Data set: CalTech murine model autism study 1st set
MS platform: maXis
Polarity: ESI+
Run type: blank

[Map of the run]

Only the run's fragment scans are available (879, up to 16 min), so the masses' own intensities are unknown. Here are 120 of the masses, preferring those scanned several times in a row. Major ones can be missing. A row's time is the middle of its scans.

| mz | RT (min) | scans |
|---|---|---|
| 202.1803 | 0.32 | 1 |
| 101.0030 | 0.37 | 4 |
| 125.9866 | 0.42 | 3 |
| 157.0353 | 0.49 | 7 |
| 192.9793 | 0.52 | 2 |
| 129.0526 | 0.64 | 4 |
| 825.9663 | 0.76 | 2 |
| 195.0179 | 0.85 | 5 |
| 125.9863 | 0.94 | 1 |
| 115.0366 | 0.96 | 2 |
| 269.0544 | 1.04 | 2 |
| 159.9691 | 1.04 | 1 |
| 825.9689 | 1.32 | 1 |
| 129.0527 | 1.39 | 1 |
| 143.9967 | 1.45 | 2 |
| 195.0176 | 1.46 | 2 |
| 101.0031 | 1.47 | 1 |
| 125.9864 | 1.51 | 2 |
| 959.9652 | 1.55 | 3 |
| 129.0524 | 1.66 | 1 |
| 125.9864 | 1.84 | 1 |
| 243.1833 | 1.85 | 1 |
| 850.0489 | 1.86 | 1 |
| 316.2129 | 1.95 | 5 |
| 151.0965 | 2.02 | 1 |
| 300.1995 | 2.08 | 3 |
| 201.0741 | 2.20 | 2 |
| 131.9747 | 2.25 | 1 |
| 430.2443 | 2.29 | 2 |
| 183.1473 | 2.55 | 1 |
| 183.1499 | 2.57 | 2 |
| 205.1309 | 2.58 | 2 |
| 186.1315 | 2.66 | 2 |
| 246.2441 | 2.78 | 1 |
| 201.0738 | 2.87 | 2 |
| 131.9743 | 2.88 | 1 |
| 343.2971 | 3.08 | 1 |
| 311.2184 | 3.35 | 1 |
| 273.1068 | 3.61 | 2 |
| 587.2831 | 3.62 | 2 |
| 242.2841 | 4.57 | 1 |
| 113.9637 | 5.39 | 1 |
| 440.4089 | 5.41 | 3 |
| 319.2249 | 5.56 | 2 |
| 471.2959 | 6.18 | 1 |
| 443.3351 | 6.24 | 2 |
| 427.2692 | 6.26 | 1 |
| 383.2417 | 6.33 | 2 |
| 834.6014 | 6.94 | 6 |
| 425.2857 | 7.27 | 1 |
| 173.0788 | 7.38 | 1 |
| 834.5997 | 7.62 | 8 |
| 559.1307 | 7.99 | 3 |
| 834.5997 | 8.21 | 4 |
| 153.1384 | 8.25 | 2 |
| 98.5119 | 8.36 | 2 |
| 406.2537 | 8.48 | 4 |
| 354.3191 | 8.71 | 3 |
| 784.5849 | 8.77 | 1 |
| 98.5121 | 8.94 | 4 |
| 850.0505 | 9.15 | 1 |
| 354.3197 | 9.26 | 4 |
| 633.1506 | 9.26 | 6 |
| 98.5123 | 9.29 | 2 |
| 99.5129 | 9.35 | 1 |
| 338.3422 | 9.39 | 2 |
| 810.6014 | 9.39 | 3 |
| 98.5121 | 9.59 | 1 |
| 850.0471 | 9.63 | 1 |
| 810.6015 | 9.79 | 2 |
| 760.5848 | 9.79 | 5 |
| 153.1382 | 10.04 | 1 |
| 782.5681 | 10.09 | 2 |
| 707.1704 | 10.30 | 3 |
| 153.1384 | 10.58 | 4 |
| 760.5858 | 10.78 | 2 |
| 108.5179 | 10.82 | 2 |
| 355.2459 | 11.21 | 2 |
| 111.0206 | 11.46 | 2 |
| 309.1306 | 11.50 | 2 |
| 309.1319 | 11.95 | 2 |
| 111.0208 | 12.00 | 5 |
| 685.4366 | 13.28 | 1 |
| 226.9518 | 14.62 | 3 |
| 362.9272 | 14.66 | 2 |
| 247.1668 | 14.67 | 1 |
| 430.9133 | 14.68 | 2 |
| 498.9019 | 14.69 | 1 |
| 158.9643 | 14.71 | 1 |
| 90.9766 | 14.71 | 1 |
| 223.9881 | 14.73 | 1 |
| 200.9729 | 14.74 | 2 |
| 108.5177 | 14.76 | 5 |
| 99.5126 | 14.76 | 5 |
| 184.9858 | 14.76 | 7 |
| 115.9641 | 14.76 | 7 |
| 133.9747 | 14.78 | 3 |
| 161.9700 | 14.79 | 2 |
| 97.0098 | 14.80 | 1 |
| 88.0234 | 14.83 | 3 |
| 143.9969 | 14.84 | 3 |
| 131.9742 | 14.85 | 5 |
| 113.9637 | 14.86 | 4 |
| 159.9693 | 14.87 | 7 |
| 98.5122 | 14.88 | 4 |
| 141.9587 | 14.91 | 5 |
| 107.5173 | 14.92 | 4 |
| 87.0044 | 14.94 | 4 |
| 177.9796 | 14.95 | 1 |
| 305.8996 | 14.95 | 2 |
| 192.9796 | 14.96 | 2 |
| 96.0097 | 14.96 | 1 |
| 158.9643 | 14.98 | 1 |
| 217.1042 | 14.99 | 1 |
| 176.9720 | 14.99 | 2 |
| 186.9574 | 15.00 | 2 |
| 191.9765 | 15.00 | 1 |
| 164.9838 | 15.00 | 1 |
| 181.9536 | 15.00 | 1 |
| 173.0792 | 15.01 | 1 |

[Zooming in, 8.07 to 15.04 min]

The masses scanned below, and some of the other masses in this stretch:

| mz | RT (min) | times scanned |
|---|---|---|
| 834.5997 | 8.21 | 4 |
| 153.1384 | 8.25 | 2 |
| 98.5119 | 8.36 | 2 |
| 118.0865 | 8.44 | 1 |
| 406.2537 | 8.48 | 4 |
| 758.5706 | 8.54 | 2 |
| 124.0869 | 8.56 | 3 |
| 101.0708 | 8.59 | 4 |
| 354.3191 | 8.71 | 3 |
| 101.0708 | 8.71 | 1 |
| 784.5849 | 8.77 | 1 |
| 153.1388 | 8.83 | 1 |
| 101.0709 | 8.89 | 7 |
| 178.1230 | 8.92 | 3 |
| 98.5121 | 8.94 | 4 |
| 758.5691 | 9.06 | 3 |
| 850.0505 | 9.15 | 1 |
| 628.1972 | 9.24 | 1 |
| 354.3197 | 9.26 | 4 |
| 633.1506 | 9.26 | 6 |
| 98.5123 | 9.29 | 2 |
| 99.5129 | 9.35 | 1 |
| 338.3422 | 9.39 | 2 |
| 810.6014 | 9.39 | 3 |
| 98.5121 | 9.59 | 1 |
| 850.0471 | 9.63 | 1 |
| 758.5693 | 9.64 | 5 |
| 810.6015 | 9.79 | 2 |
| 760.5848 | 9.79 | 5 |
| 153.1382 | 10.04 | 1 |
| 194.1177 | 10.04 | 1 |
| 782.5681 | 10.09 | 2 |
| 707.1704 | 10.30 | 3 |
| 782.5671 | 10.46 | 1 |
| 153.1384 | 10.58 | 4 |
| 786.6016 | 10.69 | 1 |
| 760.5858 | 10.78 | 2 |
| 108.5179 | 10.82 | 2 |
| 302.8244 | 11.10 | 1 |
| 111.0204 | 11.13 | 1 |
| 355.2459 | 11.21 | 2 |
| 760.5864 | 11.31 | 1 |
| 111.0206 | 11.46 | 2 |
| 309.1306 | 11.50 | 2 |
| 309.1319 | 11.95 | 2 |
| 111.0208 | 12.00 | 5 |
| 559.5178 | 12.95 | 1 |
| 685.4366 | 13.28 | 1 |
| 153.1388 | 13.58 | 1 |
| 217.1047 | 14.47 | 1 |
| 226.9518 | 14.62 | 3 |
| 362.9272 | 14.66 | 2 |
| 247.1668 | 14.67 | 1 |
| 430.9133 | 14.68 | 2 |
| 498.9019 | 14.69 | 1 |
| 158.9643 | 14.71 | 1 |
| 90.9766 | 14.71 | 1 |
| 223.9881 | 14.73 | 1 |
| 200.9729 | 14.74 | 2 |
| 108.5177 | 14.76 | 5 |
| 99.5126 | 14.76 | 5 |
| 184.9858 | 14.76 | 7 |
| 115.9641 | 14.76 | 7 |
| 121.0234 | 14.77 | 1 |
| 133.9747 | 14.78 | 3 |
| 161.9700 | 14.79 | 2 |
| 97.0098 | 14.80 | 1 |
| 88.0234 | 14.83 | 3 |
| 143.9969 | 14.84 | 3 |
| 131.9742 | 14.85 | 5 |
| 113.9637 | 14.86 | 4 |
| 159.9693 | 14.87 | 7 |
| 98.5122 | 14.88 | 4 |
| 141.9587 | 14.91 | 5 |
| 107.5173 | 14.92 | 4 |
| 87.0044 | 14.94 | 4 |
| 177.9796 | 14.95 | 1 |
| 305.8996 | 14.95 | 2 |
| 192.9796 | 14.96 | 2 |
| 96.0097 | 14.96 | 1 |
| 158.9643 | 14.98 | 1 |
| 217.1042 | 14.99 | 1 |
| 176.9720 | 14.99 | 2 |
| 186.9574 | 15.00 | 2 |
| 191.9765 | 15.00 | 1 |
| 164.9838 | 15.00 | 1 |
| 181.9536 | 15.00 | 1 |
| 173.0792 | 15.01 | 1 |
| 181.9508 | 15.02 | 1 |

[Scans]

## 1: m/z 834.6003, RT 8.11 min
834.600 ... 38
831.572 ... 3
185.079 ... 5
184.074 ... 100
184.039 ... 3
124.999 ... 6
Level 3: PC 40:6 | C48H84NO8P | [M+H]+.
Peaks:
  124.999 C2H6O4P+
  184.074 C5H15NO4P+
  834.600 C48H85NO8P+ (precursor)

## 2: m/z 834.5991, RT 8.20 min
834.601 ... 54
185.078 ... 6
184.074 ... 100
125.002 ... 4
[M+H]+ of PC 40:6, C48H84NO8P (rule-based lipid annotation).

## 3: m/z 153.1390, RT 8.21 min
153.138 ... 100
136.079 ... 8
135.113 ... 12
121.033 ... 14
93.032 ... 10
Ion formula probably C9H17N2+. A better scan would help confirm this.

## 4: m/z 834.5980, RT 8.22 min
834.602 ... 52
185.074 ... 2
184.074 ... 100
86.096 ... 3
Level 3: PC 40:6 | C48H84NO8P | [M+H]+.
Peaks:
  184.074 C5H15NO4P+
  834.602 C48H85NO8P+ (precursor)

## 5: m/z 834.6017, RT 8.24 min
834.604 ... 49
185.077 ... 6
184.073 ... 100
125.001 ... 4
PC 40:6, C48H84NO8P, [M+H]+; phosphatidylcholine by its class-specific fragments.
Peaks:
  184.073 C5H15NO4P+
  834.604 C48H85NO8P+ (precursor)

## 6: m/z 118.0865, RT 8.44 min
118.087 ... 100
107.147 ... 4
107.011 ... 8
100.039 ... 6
The ion is C5H12NO2+. A better scan would help confirm this.

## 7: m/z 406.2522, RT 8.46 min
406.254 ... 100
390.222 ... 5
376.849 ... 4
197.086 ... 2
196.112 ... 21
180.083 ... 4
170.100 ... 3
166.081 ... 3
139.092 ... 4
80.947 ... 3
Ion formula probably C30H32N+. A better scan would help confirm this.

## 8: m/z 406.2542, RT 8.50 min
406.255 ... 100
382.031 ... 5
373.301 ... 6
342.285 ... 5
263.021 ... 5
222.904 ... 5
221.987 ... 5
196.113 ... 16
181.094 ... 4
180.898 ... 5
Ion formula probably C30H32N+. A better scan would help confirm this.

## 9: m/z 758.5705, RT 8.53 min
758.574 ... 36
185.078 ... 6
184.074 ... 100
Lipid: PC 34:2 (C42H80NO8P, [M+H]+).
Peaks:
  184.074 C5H15NO4P+
  758.574 C42H81NO8P+ (precursor)

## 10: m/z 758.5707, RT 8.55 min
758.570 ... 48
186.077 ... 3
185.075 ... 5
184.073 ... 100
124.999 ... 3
Level 3: PC 34:2 | C42H80NO8P | [M+H]+.
Peaks:
  184.073 C5H15NO4P+
  758.570 C42H81NO8P+ (precursor)

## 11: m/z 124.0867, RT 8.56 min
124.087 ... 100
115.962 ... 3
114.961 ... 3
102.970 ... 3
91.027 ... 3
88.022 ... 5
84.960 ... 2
The ion is C6H10N3+. A better scan would help confirm this.

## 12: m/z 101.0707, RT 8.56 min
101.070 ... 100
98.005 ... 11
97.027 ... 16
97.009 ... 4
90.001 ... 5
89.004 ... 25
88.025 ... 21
Likely formula C4H8N2O ([M+H]+, ion C4H9N2O+).

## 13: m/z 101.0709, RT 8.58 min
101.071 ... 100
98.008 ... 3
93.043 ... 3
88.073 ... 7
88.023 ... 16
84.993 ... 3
Likely formula C4H8N2O ([M+H]+, ion C4H9N2O+).

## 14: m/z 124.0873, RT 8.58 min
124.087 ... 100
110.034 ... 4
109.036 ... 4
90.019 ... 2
Ion formula probably C6H10N3+. A better scan would help confirm this.

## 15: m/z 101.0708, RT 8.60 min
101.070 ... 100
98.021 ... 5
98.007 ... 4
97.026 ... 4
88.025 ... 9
Ion formula probably C4H9N2O+. A better scan would help confirm this.

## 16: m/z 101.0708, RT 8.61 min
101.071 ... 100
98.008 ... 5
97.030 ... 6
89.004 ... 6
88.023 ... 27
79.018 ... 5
Likely formula C4H8N2O ([M+H]+, ion C4H9N2O+).

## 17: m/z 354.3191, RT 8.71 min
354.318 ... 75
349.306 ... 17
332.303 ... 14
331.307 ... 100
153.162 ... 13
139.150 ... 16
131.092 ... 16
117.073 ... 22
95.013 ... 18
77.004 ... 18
No confident match or formula.

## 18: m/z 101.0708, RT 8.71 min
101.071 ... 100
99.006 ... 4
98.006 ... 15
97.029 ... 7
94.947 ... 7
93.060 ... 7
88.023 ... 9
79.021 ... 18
Ion formula probably C4H9N2O+. A better scan would help confirm this.

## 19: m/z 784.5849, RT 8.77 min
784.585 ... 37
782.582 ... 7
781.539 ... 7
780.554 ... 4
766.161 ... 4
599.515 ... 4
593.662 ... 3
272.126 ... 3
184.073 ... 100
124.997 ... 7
Likely formula C44H82NO8P ([M+H]+, ion C44H83NO8P+).
Peaks:
  184.073 C5H15NO4P+
  784.585 C44H83NO8P+ (precursor)

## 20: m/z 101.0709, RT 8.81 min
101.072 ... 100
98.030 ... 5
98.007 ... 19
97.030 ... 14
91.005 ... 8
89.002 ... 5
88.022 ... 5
Ion formula probably C4H9N2O+. A better scan would help confirm this.

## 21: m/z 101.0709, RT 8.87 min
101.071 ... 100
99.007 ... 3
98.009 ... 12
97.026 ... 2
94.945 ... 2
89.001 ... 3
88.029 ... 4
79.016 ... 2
The ion is C4H9N2O+.

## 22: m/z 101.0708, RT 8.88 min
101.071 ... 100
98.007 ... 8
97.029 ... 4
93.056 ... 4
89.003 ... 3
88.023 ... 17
Likely formula C4H8N2O ([M+H]+, ion C4H9N2O+).

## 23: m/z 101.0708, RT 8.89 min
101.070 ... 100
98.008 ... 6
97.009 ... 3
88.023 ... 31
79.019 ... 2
Ion formula probably C4H9N2O+.

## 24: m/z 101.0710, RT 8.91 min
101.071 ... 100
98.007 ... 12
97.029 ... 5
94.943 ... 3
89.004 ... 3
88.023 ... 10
Ion formula probably C4H9N2O+.

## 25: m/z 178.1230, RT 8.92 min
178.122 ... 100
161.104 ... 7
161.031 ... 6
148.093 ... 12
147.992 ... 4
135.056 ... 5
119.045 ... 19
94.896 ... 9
The ion is C11H16NO+. A better scan would help confirm this.

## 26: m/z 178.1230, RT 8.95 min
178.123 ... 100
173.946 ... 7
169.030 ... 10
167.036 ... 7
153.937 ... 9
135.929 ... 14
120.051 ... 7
Ion formula probably C11H16NO+. A better scan would help confirm this.

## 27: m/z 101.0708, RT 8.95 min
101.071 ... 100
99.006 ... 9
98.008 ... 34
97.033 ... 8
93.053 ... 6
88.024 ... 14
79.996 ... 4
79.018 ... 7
The ion is C4H9N2O+. A better scan would help confirm this.

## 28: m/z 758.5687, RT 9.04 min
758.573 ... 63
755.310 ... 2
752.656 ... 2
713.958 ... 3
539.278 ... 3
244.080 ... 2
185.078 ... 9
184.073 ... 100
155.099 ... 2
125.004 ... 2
phosphatidylcholine; PC 34:2; C42H80NO8P; [M+H]+.
Peaks:
  184.073 C5H15NO4P+
  758.573 C42H81NO8P+ (precursor)

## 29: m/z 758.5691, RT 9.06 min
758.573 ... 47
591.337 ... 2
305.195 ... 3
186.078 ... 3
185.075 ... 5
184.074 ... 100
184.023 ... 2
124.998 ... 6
Fragments are those of a phosphatidylcholine. Mass fits PC 34:2, C42H80NO8P, as [M+H]+.
Peaks:
  124.998 C2H6O4P+
  758.573 C42H81NO8P+ (precursor)

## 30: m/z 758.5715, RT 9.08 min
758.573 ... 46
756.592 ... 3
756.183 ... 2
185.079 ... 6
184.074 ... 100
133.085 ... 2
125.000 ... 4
Lipid: PC 34:2 (C42H80NO8P, [M+H]+). Sum composition; the individual chains are not resolved.

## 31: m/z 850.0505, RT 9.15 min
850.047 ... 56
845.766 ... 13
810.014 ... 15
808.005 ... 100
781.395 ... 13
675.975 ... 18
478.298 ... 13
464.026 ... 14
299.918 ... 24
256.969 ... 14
Losses from the precursor: C3H6 to 808.005.

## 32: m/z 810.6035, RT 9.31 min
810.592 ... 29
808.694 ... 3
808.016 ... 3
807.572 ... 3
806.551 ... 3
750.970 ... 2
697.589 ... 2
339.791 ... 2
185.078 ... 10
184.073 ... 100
phosphatidylcholine; PC 38:4; C46H84NO8P; [M+H]+.
Peaks:
  184.073 C5H15NO4P+
  810.592 C46H85NO8P+ (precursor)

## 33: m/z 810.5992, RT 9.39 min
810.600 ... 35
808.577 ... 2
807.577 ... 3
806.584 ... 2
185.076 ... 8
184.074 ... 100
PC 38:4, C46H84NO8P, [M+H]+; phosphatidylcholine by its class-specific fragments.

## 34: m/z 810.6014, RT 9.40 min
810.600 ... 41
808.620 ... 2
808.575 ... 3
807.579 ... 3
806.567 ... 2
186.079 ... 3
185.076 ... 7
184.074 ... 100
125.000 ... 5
[M+H]+ of PC 38:4, C46H84NO8P (rule-based lipid annotation). Sum composition; the individual chains are not resolved.
Peaks:
  125.000 C2H6O4P+
  810.600 C46H85NO8P+ (precursor)

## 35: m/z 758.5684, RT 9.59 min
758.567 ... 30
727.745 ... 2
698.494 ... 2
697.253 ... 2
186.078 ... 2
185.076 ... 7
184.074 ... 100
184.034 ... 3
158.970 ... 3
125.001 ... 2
Lipid: PC 34:2 (C42H80NO8P, [M+H]+).

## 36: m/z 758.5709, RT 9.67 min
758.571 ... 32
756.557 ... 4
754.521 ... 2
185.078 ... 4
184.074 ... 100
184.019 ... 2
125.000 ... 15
PC 34:2, C42H80NO8P, [M+H]+; phosphatidylcholine by its class-specific fragments. Sum composition; the individual chains are not resolved.
Peaks:
  125.000 C2H6O4P+
  758.571 C42H81NO8P+ (precursor)

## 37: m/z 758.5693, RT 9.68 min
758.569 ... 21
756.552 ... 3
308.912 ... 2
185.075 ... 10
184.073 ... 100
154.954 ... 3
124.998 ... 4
Level 3: PC 34:2 | C42H80NO8P | [M+H]+.
Peaks:
  184.073 C5H15NO4P+
  758.569 C42H81NO8P+ (precursor)

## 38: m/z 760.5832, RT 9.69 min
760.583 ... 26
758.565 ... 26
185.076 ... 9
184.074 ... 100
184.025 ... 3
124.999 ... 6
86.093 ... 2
[M+H]+ of PC 34:1, C42H82NO8P (rule-based lipid annotation).
Peaks:
  124.999 C2H6O4P+
  184.074 C5H15NO4P+
  760.583 C42H83NO8P+ (precursor)

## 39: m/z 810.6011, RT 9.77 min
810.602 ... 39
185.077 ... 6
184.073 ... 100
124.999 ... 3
Likely formula C46H84NO8P ([M+H]+, ion C46H85NO8P+).
Peaks:
  184.073 C5H15NO4P+
  810.602 C46H85NO8P+ (precursor)

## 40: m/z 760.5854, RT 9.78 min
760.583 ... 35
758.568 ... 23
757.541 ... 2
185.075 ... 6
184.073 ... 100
Lipid: PC 34:1 (C42H82NO8P, [M+H]+). Only the total of carbons and double bonds is known.
Peaks:
  184.073 C5H15NO4P+
  760.583 C42H83NO8P+ (precursor)

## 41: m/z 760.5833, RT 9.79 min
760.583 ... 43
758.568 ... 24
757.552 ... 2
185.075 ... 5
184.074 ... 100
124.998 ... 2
Level 3: PC 34:1 | C42H82NO8P | [M+H]+.

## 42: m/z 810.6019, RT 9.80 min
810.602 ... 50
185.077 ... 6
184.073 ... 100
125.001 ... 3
Likely formula C46H84NO8P ([M+H]+, ion C46H85NO8P+).
Peaks:
  184.073 C5H15NO4P+
  810.602 C46H85NO8P+ (precursor)

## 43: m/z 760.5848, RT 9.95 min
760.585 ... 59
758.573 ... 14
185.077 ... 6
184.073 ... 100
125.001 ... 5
Fragments are those of a phosphatidylcholine. Mass fits PC 34:1, C42H82NO8P, as [M+H]+.
Peaks:
  184.073 C5H15NO4P+
  760.585 C42H83NO8P+ (precursor)

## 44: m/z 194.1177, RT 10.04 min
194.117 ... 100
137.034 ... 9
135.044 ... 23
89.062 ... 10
The ion is C11H16NO2+.
Peaks:
  135.044 C8H7O2+ (C3H9N lost)
  194.117 C11H16NO2+ (precursor)

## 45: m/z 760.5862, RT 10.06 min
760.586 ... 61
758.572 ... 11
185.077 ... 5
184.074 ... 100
Level 3: PC 34:1 | C42H82NO8P | [M+H]+.

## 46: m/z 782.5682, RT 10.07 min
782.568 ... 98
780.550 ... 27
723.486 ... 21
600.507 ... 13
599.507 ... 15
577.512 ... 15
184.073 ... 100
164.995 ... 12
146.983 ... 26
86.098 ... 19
The ion is C42H82NNaO8P+. Another ion of the same compound would help confirm this.
Peaks:
  146.983 C4H4O4P+
  723.486 C39H73NaO8P+ (C3H9N lost)
  782.568 C42H82NNaO8P+ (precursor)

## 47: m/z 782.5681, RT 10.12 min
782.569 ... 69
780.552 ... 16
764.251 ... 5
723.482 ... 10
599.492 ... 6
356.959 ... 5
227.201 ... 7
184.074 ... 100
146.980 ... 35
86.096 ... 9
The ion is C42H82NNaO8P+. Another ion of the same compound would help confirm this.
Peaks:
  86.096 C5H12N+
  227.201 C14H27O2+
  782.569 C42H82NNaO8P+ (precursor)

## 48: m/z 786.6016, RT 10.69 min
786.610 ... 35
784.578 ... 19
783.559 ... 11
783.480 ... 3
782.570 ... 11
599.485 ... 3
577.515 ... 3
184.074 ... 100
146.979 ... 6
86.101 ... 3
The ion is C44H85NO8P+.

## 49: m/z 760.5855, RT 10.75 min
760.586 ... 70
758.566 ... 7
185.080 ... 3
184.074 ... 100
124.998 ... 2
phosphatidylcholine; PC 34:1; C42H82NO8P; [M+H]+. Only the total of carbons and double bonds is known.

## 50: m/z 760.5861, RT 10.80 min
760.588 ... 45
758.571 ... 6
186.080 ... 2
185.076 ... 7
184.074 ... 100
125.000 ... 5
Lipid: PC 34:1 (C42H82NO8P, [M+H]+).
Peaks:
  125.000 C2H6O4P+
  760.588 C42H83NO8P+ (precursor)

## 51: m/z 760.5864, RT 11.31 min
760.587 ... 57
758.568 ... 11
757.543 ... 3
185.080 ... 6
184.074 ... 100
Level 3: PC 34:1 | C42H82NO8P | [M+H]+.
Peaks:
  184.074 C5H15NO4P+
  760.587 C42H83NO8P+ (precursor)

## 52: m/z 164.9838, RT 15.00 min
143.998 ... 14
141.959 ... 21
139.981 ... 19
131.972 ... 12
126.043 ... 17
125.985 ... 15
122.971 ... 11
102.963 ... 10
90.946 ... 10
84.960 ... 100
Not annotated.

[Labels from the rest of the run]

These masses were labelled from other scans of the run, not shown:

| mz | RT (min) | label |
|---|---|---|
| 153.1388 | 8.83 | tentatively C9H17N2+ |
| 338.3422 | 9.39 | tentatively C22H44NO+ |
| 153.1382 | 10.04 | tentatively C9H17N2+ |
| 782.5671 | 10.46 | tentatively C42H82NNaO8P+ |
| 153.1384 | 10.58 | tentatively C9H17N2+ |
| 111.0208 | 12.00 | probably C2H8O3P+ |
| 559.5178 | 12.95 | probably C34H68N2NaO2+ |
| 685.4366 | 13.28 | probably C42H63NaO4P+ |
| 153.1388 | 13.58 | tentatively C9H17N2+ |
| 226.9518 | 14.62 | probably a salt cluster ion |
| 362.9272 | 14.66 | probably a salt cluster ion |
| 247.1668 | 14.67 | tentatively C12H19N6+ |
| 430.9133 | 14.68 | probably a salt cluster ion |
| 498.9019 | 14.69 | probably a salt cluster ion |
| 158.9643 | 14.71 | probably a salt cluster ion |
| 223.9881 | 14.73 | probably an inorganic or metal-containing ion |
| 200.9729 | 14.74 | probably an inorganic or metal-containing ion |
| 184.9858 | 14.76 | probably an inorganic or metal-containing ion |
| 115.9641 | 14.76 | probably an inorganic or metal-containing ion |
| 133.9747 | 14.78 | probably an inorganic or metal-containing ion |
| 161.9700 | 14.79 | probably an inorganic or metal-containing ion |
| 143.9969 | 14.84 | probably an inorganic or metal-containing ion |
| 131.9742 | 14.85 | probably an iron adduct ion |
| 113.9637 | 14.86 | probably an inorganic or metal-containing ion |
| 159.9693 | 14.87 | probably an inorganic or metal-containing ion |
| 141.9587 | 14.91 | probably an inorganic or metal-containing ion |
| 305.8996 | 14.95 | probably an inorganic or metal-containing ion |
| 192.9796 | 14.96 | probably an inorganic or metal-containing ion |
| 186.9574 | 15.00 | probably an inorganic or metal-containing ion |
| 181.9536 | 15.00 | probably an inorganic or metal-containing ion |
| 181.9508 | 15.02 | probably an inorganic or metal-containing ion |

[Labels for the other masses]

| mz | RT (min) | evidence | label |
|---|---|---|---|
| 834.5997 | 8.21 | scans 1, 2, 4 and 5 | PC 40:6, C48H84NO8P [M+H]+ |
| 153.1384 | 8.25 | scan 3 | tentatively C9H17N2+ |
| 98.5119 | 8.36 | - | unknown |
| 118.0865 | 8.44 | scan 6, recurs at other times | probably C5H12NO2+ (perhaps background, or a peak's tail) |
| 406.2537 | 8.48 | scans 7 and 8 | tentatively C30H32N+ |
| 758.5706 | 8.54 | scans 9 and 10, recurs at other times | PC 34:2, C42H80NO8P [M+H]+ (perhaps background, or a peak's tail) |
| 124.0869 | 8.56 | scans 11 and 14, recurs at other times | probably C6H10N3+ (perhaps background, or a peak's tail) |
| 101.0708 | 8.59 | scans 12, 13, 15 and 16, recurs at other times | probably C4H8N2O [M+H]+ (perhaps background, or a peak's tail) |
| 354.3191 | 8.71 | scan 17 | unknown |
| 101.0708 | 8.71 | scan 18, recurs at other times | tentatively C4H9N2O+ (perhaps background, or a peak's tail) |
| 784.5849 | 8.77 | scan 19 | probably C44H82NO8P [M+H]+ |
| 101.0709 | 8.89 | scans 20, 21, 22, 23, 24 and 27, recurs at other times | probably C4H8N2O [M+H]+ (perhaps background, or a peak's tail) |
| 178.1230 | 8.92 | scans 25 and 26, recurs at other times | probably C11H16NO+ (perhaps background, or a peak's tail) |
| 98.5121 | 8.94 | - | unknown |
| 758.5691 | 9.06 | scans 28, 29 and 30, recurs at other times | PC 34:2, C42H80NO8P [M+H]+ (perhaps background, or a peak's tail) |
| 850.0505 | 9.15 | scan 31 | unknown |
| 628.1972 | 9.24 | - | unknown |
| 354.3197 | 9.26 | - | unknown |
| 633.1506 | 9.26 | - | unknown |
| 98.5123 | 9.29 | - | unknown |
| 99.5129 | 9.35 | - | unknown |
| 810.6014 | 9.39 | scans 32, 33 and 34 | PC 38:4, C46H84NO8P [M+H]+ |
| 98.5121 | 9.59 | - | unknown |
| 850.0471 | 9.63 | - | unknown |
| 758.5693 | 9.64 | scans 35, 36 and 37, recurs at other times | PC 34:2, C42H80NO8P [M+H]+ (perhaps background, or a peak's tail) |
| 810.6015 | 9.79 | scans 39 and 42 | probably C46H84NO8P [M+H]+ |
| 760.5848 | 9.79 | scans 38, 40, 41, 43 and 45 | PC 34:1, C42H82NO8P [M+H]+ |
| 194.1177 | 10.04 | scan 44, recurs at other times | C11H16NO2+ (perhaps background, or a peak's tail) |
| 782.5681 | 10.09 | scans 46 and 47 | probably C42H82NNaO8P+ |
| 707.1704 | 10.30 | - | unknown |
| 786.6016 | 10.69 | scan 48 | C44H85NO8P+ |
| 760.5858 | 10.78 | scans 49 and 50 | PC 34:1, C42H82NO8P [M+H]+ |
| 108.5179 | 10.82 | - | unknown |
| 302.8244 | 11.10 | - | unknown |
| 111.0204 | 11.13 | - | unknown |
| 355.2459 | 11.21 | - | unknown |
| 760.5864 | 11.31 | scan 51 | PC 34:1, C42H82NO8P [M+H]+ |
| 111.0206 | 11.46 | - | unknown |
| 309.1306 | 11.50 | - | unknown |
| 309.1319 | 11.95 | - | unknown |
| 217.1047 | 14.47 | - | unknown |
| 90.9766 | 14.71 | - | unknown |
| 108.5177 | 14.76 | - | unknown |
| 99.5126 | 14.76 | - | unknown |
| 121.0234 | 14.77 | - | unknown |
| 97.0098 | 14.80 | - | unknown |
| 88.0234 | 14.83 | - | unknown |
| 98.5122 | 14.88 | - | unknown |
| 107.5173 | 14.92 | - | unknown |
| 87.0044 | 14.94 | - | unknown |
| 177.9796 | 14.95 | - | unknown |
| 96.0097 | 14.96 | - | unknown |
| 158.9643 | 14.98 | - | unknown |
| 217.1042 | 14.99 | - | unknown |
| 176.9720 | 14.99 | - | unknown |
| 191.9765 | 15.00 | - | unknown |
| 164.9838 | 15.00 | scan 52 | unknown |
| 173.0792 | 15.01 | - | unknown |